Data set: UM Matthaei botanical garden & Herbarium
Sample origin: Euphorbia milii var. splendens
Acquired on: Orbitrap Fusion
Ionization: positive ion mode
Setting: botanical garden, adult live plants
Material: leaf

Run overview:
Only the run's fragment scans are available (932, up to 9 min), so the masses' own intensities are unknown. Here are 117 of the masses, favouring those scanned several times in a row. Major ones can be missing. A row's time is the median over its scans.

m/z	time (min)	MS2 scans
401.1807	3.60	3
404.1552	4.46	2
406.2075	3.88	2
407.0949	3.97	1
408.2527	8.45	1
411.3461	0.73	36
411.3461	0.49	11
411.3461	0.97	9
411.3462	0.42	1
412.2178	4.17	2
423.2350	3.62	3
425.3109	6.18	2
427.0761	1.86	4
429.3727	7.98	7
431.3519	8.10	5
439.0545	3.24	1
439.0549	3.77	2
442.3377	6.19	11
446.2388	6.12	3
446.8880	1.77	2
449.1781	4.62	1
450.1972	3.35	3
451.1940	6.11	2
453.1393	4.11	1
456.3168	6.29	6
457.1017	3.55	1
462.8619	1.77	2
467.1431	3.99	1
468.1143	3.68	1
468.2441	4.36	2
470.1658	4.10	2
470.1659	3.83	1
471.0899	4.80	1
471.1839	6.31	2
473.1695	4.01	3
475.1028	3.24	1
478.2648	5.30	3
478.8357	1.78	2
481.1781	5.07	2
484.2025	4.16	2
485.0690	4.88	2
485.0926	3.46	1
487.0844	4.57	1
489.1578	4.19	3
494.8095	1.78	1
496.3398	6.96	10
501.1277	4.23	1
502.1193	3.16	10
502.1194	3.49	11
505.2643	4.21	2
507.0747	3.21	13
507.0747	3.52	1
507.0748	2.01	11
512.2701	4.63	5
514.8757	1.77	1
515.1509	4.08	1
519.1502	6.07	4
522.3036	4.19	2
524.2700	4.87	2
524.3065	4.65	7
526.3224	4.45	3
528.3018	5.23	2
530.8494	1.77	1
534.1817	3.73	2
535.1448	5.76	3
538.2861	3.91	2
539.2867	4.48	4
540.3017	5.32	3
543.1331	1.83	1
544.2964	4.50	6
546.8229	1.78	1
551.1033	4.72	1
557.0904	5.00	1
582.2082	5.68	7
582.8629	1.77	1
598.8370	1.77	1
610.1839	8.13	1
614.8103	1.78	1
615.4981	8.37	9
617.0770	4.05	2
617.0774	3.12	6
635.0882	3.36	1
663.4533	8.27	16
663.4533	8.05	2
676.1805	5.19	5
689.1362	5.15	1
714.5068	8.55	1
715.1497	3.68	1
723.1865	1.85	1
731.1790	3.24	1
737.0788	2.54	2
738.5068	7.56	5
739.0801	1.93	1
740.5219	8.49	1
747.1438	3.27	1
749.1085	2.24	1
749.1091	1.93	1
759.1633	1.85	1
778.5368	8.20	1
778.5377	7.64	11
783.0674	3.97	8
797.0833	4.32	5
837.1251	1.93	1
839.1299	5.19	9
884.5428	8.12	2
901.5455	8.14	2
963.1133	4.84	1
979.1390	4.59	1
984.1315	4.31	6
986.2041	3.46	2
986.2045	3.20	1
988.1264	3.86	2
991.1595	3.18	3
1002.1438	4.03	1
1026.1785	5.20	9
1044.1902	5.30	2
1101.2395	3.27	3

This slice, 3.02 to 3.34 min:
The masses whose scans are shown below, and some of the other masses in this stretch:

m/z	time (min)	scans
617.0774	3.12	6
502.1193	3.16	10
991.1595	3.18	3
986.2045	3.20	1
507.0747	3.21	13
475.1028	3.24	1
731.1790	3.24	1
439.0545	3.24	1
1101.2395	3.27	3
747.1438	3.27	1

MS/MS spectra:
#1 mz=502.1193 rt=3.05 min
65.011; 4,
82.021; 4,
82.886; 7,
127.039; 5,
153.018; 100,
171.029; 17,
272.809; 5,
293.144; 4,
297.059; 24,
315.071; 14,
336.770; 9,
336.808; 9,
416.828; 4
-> Peaks explained: 315.071 C13H15O9+, 171.029 C7H7O5+, 153.018 C7H5O4+, 127.039 C6H7O3+. [M+NH4]+ of C20H20O14: O=C(OCC1OC(OC(=O)c2cc(O)c(O)c(O)c2)C(O)C(O)C1O)c1cc(O)c(O)c(O)c1, or an isomer much like it. Class: Tannins.
Chance of each structure for C20H20O14 [M+NH4]+:
  O=C(OCC1OC(OC(=O)c2cc(O)c(O)c(O)c2)C(O)C(O)C1O)c1cc(O)c(O)c(O)c1: 0.34
  O=C(OCC1OC(O)C(O)C(OC(=O)c2cc(O)c(O)c(O)c2)C1O)c1cc(O)c(O)c(O)c1: 0.03
  other: 0.63

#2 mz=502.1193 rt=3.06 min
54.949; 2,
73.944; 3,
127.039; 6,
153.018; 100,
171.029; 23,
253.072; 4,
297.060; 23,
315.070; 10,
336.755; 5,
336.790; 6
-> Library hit: [3,4,5-trihydroxy-6-(3,4,5-trihydroxybenzoyl)oxyoxan-2-yl]methyl 3,4,5-trihydroxybenzoate; C20H20O14; [M+NH4]+; c1(O)cc(C(=O)OCC2OC(OC(=O)c3cc(O)c(O)c(O)c3)C(O)C(O)C2O)cc(O)c1O. Isomers are not excluded.

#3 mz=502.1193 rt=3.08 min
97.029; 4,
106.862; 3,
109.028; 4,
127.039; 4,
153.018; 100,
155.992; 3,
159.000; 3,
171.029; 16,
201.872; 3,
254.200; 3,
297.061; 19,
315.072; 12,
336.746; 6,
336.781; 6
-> Assigned ions: 315.072 C13H15O9+, 297.061 C13H13O8+, 171.029 C7H7O5+, 153.018 C7H5O4+, 127.039 C6H7O3+, 97.029 C5H5O2+. [3,4,5-trihydroxy-6-(3,4,5-trihydroxybenzoyl)oxyoxan-2-yl]methyl 3,4,5-trihydroxybenzoate, C20H20O14, [M+NH4]+, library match (level 2). SMILES O=C(OCC1OC(OC(=O)c2cc(O)c(O)c(O)c2)C(O)C(O)C1O)c1cc(O)c(O)c(O)c1 No standard was run, so an isomer is possible. Class: Phenylpropanoids and polyketides / Tannins.

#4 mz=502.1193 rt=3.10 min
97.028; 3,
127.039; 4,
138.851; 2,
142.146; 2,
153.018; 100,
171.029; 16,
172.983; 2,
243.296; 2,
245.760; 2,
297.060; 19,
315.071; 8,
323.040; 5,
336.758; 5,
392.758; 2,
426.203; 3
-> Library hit: [3,4,5-trihydroxy-6-(3,4,5-trihydroxybenzoyl)oxyoxan-2-yl]methyl 3,4,5-trihydroxybenzoate; C20H20O14; [M+NH4]+; O=C(OCC1OC(OC(=O)c2cc(O)c(O)c(O)c2)C(O)C(O)C1O)c1cc(O)c(O)c(O)c1. Stereochemistry is not determined.

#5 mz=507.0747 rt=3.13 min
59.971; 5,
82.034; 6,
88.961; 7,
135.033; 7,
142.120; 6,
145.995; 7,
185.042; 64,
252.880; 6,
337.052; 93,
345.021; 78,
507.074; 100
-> Appears at about the same time as scan 1, and together they fit one molecule, C20H20O14, as [M+NH4]+ there and [M+Na]+ here. From this scan alone: Tentatively O=C(Oc1cc(C(=O)OC2OC(CO)C(O)C(O)C2O)cc(O)c1O)c1cc(O)c(O)c(O)c1 or a related isomer (C20H20O14, [M+Na]+). Class: Tannins.

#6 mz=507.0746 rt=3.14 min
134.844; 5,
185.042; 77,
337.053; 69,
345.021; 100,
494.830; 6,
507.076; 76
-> Elutes with scan 1, and the two masses fit one molecule, C20H20O14, as [M+NH4]+ there and [M+Na]+ here. From this scan alone: Tentatively O=C(Oc1cc(C(=O)OC2OC(CO)C(O)C(O)C2O)cc(O)c1O)c1cc(O)c(O)c(O)c1 or a related isomer (C20H20O14, [M+Na]+). Class: Tannins.

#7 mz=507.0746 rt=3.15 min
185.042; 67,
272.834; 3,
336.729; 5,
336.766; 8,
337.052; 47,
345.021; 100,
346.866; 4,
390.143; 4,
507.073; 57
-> Appears at about the same time as scan 1, and together they fit one molecule, C20H20O14, as [M+NH4]+ there and [M+Na]+ here. Without that clue: Tentatively O=C(Oc1cc(C(=O)OC2OC(CO)C(O)C(O)C2O)cc(O)c1O)c1cc(O)c(O)c(O)c1 or a related isomer (C20H20O14, [M+Na]+). Class: Tannins.

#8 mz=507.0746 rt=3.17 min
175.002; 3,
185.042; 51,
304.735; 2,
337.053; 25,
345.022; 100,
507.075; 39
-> Appears at about the same time as scan 1, and the two masses fit one molecule, C20H20O14, as [M+NH4]+ there and [M+Na]+ here. Going by this scan only: Assigned ions: 345.022 C14H10NaO9+, 337.053 C13H14NaO9+, 185.042 C6H10NaO5+. Tentatively O=C(Oc1cc(C(=O)OC2OC(CO)C(O)C(O)C2O)cc(O)c1O)c1cc(O)c(O)c(O)c1 or a related isomer (C20H20O14, [M+Na]+). Class: Tannins.

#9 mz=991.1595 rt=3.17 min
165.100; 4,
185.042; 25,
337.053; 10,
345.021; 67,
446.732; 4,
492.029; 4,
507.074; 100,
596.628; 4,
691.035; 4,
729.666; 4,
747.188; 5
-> Comes out with scan 1, and together they fit one molecule, C20H20O14, as [M+NH4]+ there and [2M+Na]+ here. So this ion is probably C40H40NaO28+.

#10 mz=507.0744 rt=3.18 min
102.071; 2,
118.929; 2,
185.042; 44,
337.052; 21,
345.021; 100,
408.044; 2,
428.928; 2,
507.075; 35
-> Elutes with scan 1, and together they fit one molecule, C20H20O14, as [M+NH4]+ there and [M+Na]+ here. Going by this scan only: Tentatively O=C(Oc1cc(C(=O)OC2OC(CO)C(O)C(O)C2O)cc(O)c1O)c1cc(O)c(O)c(O)c1 or a related isomer (C20H20O14, [M+Na]+).

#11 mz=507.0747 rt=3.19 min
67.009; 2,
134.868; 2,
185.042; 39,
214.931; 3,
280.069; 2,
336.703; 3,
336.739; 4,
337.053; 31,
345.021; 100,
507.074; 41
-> Appears at about the same time as scan 1, and the two masses fit one molecule, C20H20O14, as [M+NH4]+ there and [M+Na]+ here. From this scan alone: Tentatively O=C(Oc1cc(C(=O)OC2OC(CO)C(O)C(O)C2O)cc(O)c1O)c1cc(O)c(O)c(O)c1 or a related isomer (C20H20O14, [M+Na]+). Class: Tannins.

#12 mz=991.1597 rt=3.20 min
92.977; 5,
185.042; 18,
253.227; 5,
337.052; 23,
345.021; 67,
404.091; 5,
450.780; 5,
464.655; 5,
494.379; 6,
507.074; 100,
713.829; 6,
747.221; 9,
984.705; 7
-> Comes out with scan 1, and together they fit one molecule, C20H20O14, as [M+NH4]+ there and [2M+Na]+ here. The ion is then C40H40NaO28+.

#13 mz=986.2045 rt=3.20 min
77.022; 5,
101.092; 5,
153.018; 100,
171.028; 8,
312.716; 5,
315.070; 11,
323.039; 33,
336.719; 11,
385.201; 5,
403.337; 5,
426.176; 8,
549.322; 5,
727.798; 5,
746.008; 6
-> Comes out with scan 1, and the two masses fit one molecule, C20H20O14, as [M+NH4]+ there and [2M+NH4]+ here. Going by this scan only: Tentatively O=C(Oc1cc(C(=O)OC2OC(CO)C(O)C(O)C2O)cc(O)c1O)c1cc(O)c(O)c(O)c1 or a related isomer (C20H20O14, [2M+NH4]+). Class: Tannins. Another ion of the same compound would help confirm this.

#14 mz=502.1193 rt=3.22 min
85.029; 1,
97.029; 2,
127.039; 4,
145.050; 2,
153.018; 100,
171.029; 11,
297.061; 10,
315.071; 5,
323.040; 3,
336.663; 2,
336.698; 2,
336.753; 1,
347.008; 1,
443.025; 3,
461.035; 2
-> Level 2: [3,4,5-trihydroxy-6-(3,4,5-trihydroxybenzoyl)oxyoxan-2-yl]methyl 3,4,5-trihydroxybenzoate | C20H20O14 | [M+NH4]+ | O=C(OCC1OC(OC(=O)c2cc(O)c(O)c(O)c2)C(O)C(O)C1O)c1cc(O)c(O)c(O)c1 A positional isomer or stereoisomer could give the same spectrum. Belongs to Phenylpropanoids and polyketides > Tannins.

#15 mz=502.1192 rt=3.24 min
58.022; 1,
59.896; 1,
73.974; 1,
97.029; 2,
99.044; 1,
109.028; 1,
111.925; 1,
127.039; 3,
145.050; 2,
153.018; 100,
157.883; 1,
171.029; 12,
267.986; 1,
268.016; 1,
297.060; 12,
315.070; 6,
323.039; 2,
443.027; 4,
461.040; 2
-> Level 2: [3,4,5-trihydroxy-6-(3,4,5-trihydroxybenzoyl)oxyoxan-2-yl]methyl 3,4,5-trihydroxybenzoate | C20H20O14 | [M+NH4]+ | O=C(OCC1OC(OC(=O)c2cc(O)c(O)c(O)c2)C(O)C(O)C1O)c1cc(O)c(O)c(O)c1 No standard was run, so an isomer is possible. Compound class: Phenylpropanoids and polyketides > Tannins.

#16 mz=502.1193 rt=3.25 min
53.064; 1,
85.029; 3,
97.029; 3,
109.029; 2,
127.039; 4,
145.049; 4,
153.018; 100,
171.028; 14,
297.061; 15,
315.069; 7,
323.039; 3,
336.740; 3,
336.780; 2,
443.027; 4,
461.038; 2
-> Fragments: 297.061 C13H13O8+, 153.018 C7H5O4+. Putatively [3,4,5-trihydroxy-6-(3,4,5-trihydroxybenzoyl)oxyoxan-2-yl]methyl 3,4,5-trihydroxybenzoate (C20H20O14, [M+NH4]+): O=C(OCC1OC(OC(=O)c2cc(O)c(O)c(O)c2)C(O)C(O)C1O)c1cc(O)c(O)c(O)c1 Stereochemistry is not determined.

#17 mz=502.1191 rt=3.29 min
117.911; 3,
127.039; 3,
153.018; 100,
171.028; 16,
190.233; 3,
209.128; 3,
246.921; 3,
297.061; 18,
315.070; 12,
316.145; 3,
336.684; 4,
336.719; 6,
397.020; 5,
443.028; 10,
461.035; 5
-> [M+NH4]+ of C20H20O14: O=C(OCC1OC(OC(=O)c2cc(O)c(O)c(O)c2)C(O)C(O)C1O)c1cc(O)c(O)c(O)c1, or an isomer much like it. Class: Tannins.
Chance of each structure for C20H20O14 [M+NH4]+:
  O=C(OCC1OC(OC(=O)c2cc(O)c(O)c(O)c2)C(O)C(O)C1O)c1cc(O)c(O)c(O)c1: 0.34
  O=C(OCC1OC(O)C(O)C(OC(=O)c2cc(O)c(O)c(O)c2)C1O)c1cc(O)c(O)c(O)c1: 0.03
  other: 0.63

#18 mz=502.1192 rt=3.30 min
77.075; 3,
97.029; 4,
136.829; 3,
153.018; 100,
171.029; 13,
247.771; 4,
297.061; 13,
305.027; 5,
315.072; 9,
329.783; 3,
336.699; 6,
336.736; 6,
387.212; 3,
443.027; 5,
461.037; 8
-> [M+NH4]+ of C20H20O14: O=C(OCC1OC(OC(=O)c2cc(O)c(O)c(O)c2)C(O)C(O)C1O)c1cc(O)c(O)c(O)c1, or an isomer much like it. Class: Tannins.
Chance of each structure for C20H20O14 [M+NH4]+:
  O=C(OCC1OC(OC(=O)c2cc(O)c(O)c(O)c2)C(O)C(O)C1O)c1cc(O)c(O)c(O)c1: 0.34
  O=C(OCC1OC(O)C(O)C(OC(=O)c2cc(O)c(O)c(O)c2)C1O)c1cc(O)c(O)c(O)c1: 0.03
  other: 0.63

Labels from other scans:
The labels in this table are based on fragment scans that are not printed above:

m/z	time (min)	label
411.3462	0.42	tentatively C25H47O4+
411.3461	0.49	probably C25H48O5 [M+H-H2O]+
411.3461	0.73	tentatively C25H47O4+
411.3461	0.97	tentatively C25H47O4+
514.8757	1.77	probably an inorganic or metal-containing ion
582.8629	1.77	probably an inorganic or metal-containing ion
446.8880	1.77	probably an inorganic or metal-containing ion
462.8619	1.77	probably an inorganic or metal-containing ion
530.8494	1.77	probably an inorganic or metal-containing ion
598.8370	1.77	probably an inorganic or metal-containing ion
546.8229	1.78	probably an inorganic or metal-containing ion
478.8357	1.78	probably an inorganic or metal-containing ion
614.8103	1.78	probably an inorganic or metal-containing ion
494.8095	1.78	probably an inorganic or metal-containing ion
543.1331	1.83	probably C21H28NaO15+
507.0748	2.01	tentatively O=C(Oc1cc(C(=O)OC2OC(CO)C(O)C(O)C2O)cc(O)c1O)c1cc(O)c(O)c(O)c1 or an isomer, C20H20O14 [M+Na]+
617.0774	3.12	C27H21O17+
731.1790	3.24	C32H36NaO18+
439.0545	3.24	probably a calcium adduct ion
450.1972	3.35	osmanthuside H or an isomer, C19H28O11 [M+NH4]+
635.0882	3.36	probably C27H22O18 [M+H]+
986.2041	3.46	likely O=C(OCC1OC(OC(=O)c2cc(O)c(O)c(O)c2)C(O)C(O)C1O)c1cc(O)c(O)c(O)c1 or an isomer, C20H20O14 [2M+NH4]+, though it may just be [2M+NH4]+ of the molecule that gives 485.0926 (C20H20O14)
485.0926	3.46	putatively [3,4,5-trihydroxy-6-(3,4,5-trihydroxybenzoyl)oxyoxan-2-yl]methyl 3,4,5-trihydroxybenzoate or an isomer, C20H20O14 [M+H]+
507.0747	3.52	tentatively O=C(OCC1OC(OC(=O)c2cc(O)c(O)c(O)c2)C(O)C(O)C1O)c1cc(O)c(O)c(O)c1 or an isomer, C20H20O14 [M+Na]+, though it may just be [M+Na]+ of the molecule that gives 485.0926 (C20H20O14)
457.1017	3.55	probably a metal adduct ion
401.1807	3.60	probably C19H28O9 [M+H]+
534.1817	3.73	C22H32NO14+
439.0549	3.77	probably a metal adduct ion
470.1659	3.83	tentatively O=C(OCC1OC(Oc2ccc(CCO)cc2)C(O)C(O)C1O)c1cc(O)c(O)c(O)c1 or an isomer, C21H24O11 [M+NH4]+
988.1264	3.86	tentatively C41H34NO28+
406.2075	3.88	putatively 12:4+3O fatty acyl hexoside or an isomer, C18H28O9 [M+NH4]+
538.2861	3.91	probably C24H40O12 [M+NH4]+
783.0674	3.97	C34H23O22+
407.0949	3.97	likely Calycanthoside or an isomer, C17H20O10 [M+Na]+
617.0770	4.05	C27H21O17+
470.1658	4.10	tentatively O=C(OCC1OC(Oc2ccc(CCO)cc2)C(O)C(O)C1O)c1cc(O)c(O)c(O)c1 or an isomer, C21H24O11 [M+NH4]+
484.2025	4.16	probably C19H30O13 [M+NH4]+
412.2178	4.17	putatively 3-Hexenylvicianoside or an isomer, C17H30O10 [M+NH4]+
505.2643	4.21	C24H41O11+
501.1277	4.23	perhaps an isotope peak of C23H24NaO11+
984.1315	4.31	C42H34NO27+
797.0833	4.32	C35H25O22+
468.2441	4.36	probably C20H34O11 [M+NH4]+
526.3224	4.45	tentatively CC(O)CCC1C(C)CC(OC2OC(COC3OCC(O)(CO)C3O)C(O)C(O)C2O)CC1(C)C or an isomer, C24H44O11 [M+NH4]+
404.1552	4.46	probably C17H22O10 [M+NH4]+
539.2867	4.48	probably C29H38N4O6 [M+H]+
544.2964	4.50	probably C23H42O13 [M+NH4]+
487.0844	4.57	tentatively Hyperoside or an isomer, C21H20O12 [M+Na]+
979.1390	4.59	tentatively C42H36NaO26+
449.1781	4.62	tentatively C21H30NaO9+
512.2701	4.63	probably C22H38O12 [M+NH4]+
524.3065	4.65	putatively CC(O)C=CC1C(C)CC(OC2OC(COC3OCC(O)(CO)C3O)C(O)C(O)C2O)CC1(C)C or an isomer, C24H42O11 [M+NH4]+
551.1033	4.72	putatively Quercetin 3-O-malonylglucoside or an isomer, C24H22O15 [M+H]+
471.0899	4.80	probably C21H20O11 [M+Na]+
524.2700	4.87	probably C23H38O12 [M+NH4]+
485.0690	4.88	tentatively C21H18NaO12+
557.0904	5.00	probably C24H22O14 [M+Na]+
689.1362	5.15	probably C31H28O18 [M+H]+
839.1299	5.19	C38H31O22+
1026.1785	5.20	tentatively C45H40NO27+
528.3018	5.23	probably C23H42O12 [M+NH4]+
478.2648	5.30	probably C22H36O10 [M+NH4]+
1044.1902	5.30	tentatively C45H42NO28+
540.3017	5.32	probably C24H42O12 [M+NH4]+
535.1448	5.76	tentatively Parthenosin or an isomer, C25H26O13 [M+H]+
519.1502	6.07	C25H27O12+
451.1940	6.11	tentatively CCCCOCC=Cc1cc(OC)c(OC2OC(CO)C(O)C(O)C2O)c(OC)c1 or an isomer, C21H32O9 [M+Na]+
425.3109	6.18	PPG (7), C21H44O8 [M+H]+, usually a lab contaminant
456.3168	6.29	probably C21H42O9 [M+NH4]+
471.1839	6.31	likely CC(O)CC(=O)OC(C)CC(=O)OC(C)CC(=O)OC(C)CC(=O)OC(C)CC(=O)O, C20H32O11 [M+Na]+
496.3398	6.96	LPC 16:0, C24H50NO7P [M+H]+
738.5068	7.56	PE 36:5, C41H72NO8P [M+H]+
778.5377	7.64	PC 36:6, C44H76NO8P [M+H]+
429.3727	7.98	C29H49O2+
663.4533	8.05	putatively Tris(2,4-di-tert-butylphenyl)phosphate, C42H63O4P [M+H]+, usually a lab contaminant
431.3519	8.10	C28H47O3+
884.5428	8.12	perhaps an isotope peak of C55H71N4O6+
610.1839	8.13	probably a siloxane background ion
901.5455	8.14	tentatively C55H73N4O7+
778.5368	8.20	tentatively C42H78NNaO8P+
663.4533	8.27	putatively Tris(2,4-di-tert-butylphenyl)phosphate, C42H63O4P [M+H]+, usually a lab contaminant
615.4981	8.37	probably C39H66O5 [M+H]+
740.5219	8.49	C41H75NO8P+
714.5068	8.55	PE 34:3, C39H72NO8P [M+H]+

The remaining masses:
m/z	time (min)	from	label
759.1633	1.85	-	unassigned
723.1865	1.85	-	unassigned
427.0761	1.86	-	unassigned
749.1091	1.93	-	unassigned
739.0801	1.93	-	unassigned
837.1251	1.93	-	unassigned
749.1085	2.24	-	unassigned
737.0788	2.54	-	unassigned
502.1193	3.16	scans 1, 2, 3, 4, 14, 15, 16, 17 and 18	O=C(OCC1OC(OC(=O)c2cc(O)c(O)c(O)c2)C(O)C(O)C1O)c1cc(O)c(O)c(O)c1 or an isomer, C20H20O14 [M+NH4]+
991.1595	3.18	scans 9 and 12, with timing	probably [2M+Na]+ of the molecule that gives 502.1193 (C20H20O14)
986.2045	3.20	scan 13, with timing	tentatively O=C(Oc1cc(C(=O)OC2OC(CO)C(O)C(O)C2O)cc(O)c1O)c1cc(O)c(O)c(O)c1 or an isomer, C20H20O14 [2M+NH4]+, though it may just be [2M+NH4]+ of the molecule that gives 502.1193 (C20H20O14)
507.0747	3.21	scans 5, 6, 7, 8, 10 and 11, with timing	tentatively O=C(Oc1cc(C(=O)OC2OC(CO)C(O)C(O)C2O)cc(O)c1O)c1cc(O)c(O)c(O)c1 or an isomer, C20H20O14 [M+Na]+, though it may just be [M+Na]+ of the molecule that gives 502.1193 (C20H20O14)
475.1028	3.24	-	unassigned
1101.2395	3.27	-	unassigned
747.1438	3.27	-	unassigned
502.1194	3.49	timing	probably [M+NH4]+ of the molecule that gives 485.0926 (C20H20O14)
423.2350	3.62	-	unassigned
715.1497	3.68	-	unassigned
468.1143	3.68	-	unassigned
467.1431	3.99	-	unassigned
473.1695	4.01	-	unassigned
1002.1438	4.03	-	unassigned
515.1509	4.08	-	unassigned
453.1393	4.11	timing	probably [M+H]+ of the molecule that gives 470.1658 (C21H24O11)
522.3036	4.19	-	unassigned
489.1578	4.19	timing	probably [M+Na]+ of the molecule that gives 484.2025 (C19H30O13)
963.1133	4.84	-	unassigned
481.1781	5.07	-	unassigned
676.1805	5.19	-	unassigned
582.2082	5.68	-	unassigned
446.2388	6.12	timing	probably [M+NH4]+ of the molecule that gives 451.1940 (C21H32O9)
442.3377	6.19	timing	probably [M+NH4]+ of the molecule that gives 425.3109 (PPG (7)), usually a lab contaminant
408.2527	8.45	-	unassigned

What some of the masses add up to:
- At 3.16 min, 2 masses probably come from one molecule, O=C(OCC1OC(OC(=O)c2cc(O)c(O)c(O)c2)C(O)C(O)C1O)c1cc(O)c(O)c(O)c1 or an isomer (C20H20O14): 502.1193 [M+NH4]+ and 991.1595 [2M+Na]+.
- At 3.46 min, 2 masses probably come from one molecule, putatively [3,4,5-trihydroxy-6-(3,4,5-trihydroxybenzoyl)oxyoxan-2-yl]methyl 3,4,5-trihydroxybenzoate or an isomer (C20H20O14): 485.0926 [M+H]+ and 502.1194 [M+NH4]+.
- At 4.10 min, 2 masses probably come from one molecule, tentatively O=C(OCC1OC(Oc2ccc(CCO)cc2)C(O)C(O)C1O)c1cc(O)c(O)c(O)c1 or an isomer (C21H24O11): 470.1658 [M+NH4]+ and 453.1393 [M+H]+.
- At 4.16 min, 2 masses probably come from one molecule, C19H30O13: 484.2025 [M+NH4]+ and 489.1578 [M+Na]+.
- At 6.11 min, 2 masses probably come from one molecule, tentatively CCCCOCC=Cc1cc(OC)c(OC2OC(CO)C(O)C(O)C2O)c(OC)c1 or an isomer (C21H32O9): 451.1940 [M+Na]+ and 446.2388 [M+NH4]+.
- At 6.18 min, 2 masses probably come from one molecule, PPG (7) (C21H44O8), usually a lab contaminant: 425.3109 [M+H]+ and 442.3377 [M+NH4]+.